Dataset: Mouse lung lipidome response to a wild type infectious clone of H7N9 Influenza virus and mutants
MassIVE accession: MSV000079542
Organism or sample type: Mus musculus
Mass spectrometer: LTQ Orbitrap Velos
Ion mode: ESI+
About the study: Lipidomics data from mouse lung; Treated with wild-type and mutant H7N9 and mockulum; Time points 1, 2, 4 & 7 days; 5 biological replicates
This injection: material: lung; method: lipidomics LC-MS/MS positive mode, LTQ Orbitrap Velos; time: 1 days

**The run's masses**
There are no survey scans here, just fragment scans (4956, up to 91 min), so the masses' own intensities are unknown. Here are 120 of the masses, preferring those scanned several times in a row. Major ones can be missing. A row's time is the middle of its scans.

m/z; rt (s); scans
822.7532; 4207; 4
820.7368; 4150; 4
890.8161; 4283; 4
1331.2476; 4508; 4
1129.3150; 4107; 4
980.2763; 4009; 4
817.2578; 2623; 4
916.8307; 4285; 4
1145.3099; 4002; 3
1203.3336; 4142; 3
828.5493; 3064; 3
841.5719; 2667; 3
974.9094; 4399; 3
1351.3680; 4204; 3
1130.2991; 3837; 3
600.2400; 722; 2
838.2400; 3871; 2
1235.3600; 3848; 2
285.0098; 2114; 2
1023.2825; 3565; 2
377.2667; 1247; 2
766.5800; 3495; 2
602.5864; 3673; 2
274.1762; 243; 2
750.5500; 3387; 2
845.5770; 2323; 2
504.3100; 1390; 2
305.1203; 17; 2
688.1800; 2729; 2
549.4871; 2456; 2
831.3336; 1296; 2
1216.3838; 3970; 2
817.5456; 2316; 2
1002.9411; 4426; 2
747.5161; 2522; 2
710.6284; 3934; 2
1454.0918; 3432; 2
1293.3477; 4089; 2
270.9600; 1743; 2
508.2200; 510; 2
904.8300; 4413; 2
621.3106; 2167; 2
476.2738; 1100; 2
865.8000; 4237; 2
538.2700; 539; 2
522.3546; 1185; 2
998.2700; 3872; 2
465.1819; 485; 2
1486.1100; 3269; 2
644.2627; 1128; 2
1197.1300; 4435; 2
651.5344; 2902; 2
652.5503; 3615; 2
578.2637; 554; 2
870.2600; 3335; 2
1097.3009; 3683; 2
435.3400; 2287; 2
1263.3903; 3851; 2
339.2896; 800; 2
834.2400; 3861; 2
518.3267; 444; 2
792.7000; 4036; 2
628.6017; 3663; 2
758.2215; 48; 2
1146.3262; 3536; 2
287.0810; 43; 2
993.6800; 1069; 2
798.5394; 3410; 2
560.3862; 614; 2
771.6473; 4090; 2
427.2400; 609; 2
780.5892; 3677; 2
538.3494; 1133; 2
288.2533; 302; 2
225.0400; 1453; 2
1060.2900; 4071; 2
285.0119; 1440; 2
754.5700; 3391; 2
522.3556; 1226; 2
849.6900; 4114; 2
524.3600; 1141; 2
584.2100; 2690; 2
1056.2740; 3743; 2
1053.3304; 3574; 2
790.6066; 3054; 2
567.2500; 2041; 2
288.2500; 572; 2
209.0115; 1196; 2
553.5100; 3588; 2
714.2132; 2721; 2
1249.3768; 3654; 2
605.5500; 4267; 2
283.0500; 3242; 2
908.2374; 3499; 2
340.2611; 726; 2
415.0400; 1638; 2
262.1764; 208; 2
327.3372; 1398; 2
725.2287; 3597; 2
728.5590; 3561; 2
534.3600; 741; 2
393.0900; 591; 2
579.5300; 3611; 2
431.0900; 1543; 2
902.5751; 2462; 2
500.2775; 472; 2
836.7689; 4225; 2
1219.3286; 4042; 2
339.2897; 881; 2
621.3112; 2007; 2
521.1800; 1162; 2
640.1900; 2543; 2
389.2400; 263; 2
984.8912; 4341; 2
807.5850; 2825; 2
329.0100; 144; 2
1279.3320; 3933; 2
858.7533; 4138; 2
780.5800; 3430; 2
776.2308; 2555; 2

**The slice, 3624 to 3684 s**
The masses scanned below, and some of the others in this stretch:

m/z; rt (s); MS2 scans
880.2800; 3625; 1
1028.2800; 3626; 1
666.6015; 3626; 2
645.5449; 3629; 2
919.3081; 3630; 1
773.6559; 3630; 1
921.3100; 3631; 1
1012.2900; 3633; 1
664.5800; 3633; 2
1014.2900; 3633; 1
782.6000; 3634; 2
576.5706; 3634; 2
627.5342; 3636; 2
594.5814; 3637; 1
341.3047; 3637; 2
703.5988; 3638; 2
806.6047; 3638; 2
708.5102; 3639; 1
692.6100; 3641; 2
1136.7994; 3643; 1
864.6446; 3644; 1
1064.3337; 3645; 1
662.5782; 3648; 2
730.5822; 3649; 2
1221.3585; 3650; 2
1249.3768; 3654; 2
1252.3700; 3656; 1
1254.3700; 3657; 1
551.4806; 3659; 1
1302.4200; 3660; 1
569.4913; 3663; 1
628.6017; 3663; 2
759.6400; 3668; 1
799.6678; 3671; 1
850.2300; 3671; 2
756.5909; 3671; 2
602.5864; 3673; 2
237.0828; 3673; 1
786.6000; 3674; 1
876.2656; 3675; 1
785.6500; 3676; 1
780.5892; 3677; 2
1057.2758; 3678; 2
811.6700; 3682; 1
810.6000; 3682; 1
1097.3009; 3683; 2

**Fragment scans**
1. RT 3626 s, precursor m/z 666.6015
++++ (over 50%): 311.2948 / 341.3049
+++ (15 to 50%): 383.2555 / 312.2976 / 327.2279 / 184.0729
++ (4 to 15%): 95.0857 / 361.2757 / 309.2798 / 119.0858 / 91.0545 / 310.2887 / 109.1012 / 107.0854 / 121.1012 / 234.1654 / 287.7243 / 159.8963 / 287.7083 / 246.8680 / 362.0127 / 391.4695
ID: Ion C41H80NO5+, likely [M+NH4]+ of C41H76O5; structure open. Class: Glycerolipids.

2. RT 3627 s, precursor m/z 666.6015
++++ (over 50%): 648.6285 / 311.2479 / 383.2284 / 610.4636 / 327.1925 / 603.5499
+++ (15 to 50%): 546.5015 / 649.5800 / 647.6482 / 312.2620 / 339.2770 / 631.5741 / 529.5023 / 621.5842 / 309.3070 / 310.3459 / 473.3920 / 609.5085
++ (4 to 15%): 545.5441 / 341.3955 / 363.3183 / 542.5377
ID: Best ion formula, uncertain: C41H80NO5+.

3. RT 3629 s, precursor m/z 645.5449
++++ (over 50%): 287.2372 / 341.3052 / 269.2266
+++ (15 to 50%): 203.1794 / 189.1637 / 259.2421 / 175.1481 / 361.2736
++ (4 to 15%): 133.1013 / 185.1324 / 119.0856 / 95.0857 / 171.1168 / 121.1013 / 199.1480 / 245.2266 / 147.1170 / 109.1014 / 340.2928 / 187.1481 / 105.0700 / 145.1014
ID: Peaks explained: 341.3052 C21H41O3+, 287.2372 C20H31O+. Ion C41H73O5+, likely [M+H]+ of C41H72O5; structure open. Class: Glycerolipids.

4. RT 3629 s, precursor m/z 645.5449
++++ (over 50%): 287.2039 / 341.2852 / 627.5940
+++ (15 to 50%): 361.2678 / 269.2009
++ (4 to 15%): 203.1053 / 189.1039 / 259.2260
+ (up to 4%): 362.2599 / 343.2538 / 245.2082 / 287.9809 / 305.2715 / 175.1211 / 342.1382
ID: Best ion formula, uncertain: C41H73O5+. A better scan would help confirm this.

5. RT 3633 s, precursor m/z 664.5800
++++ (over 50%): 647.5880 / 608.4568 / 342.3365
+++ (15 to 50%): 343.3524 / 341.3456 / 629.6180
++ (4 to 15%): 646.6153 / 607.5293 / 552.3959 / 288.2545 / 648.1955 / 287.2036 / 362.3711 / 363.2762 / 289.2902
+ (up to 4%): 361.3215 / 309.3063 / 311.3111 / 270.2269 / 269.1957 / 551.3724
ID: Best ion formula, uncertain: C41H76NO5+. The selected precursor is its M+2 isotope peak.

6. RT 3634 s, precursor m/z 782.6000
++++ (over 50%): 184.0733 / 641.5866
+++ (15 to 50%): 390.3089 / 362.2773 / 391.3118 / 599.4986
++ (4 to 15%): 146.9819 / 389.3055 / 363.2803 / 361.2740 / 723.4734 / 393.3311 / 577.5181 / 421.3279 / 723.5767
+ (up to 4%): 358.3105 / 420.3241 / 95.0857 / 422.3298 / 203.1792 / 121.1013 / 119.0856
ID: Ion formula C45H85NO7P+; adduct and structure open. Class: Glycerophospholipids.

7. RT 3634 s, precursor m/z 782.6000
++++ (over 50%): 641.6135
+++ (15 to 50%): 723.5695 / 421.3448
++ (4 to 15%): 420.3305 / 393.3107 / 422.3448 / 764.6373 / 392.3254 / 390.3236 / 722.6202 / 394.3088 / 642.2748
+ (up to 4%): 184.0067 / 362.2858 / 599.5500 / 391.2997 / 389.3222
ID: Best ion formula, uncertain: C45H85NO7P+. A better scan would help confirm this.

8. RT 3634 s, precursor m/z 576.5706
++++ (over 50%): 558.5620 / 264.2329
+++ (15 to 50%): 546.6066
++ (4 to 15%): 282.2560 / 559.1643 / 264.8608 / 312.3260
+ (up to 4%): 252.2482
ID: Fragments: 558.5620 C38H72NO+, 312.3260 C20H42NO+, 264.2329 C17H30NO+. Best ion formula, uncertain: C38H74NO2+.

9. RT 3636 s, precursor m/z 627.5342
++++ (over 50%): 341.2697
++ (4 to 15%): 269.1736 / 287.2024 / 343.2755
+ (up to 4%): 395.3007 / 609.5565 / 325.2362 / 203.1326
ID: Best ion formula, uncertain: C41H71O4+.

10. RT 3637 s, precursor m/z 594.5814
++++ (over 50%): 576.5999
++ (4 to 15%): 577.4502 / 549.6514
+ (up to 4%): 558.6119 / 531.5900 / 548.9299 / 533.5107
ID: Best ion formula, uncertain: C38H76NO3+. A better scan would help confirm this. Some main peaks are unassigned, so the spectrum may be mixed.

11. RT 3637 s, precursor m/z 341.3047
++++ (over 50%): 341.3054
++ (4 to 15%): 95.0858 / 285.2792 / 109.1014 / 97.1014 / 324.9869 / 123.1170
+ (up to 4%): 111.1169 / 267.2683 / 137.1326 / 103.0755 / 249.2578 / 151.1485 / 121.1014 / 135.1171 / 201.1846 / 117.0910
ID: Ion formula C21H41O3+; adduct and structure open. Class: Glycerolipids.

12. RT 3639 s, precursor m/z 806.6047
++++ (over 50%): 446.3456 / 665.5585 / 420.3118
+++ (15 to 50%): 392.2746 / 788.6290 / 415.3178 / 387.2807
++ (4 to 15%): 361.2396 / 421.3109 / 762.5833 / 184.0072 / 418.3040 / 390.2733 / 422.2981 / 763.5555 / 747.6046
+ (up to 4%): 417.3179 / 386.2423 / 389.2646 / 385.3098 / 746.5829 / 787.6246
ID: Best ion formula, uncertain: C47H85NO7P+.

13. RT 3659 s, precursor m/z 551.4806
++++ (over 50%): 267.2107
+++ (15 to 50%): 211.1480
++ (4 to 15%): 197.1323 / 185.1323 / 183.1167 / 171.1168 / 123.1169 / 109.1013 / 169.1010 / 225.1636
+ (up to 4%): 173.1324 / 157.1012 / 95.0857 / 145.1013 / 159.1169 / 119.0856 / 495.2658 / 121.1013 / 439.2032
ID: Best ion formula, uncertain: C38H63O2+.
Structure candidates for C38H62O2 [M+H]+, most likely first:
CCCCCCCCCCCCCCCCCC(=O)OCC=C(C)C=CC=C(C)C=CC1=C(C)C=CCC1(C)C (in silico) (0.18)
something else (0.82)

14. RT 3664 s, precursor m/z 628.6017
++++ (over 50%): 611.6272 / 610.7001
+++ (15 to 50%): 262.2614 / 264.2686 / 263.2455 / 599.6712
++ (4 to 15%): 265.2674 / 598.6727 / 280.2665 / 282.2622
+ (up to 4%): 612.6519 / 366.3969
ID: [M+H-H2O]+ of Cer 18:1;O2/24:2, C42H79NO3 (rule-based lipid annotation).

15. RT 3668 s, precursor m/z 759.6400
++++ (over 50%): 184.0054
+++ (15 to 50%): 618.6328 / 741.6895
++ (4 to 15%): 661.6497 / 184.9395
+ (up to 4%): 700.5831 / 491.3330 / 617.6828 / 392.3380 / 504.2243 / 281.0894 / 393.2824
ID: Best ion formula, uncertain: C43H88N2O6P+. A better scan would help confirm this.

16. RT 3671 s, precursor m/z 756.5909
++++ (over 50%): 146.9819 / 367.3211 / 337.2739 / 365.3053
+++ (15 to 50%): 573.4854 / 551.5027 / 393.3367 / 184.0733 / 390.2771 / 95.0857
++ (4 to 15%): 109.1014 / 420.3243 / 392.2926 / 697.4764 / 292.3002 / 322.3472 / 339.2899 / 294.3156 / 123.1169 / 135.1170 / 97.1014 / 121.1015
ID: Best ion formula, uncertain: C43H83NO7P+.

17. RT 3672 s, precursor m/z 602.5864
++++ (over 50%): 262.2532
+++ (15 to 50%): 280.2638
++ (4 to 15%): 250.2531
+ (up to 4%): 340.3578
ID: Ion formula C40H76NO2+; adduct and structure open. Class: Fatty Acyls.

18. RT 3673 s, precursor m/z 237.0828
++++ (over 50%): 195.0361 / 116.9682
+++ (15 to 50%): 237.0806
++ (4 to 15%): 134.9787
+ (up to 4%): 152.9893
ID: Likely inorganic or metal-containing ion.

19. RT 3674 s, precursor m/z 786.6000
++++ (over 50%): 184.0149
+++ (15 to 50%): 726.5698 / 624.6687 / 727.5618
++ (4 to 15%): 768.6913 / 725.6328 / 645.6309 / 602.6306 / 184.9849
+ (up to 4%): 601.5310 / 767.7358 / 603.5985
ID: Best ion formula, uncertain: C44H85NO8P+. Class: Glycerophospholipids. A better scan would help confirm this.

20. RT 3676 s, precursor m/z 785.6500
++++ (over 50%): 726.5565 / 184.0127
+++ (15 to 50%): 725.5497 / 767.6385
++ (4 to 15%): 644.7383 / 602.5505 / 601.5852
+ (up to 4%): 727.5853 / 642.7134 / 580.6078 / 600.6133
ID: Best ion formula, uncertain: C45H90N2O6P+. A better scan would help confirm this. Some main peaks are unassigned, so the spectrum may be mixed.

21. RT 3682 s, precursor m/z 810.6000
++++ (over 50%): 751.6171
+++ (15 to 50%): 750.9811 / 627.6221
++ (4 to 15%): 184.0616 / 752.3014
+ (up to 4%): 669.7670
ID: Best ion formula, uncertain: C46H85NO8P+. A better scan would help confirm this. Some main peaks are unassigned, so the spectrum may be mixed.

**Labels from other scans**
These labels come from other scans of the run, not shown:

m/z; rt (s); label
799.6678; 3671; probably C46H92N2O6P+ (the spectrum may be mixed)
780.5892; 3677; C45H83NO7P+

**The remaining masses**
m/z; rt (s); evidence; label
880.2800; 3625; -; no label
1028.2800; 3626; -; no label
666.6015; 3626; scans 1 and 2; probably C41H76O5 [M+NH4]+
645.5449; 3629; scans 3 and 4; probably C41H72O5 [M+H]+
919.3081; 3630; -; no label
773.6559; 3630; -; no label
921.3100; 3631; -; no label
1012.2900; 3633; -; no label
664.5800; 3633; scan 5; perhaps an isotope peak of C41H76NO5+
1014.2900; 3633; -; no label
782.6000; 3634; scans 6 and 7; C45H85NO7P+
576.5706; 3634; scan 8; tentatively C38H74NO2+
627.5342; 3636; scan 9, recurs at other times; tentatively C41H71O4+ (perhaps background, or a peak's tail)
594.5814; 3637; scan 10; tentatively C38H76NO3+ (the spectrum may be mixed)
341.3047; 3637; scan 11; C21H41O3+
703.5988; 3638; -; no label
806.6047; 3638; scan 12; tentatively C47H85NO7P+
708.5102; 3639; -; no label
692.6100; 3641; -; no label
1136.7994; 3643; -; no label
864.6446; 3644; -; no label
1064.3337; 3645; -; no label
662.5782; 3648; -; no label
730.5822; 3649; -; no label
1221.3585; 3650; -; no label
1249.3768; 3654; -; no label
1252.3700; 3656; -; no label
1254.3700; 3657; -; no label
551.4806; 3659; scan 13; tentatively C38H63O2+
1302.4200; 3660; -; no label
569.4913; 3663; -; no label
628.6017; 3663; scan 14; Cer 18:1;O2/24:2, C42H79NO3 [M+H-H2O]+
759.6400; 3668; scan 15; tentatively C43H88N2O6P+
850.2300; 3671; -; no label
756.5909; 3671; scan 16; tentatively C43H83NO7P+
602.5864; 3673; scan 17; C40H76NO2+
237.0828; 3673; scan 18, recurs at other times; probably an inorganic or metal-containing ion (perhaps background, or a peak's tail)
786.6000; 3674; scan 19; tentatively C44H85NO8P+
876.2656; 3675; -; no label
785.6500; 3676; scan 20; tentatively C45H90N2O6P+ (the spectrum may be mixed)
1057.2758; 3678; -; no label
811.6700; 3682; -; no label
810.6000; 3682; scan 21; tentatively C46H85NO8P+ (the spectrum may be mixed)
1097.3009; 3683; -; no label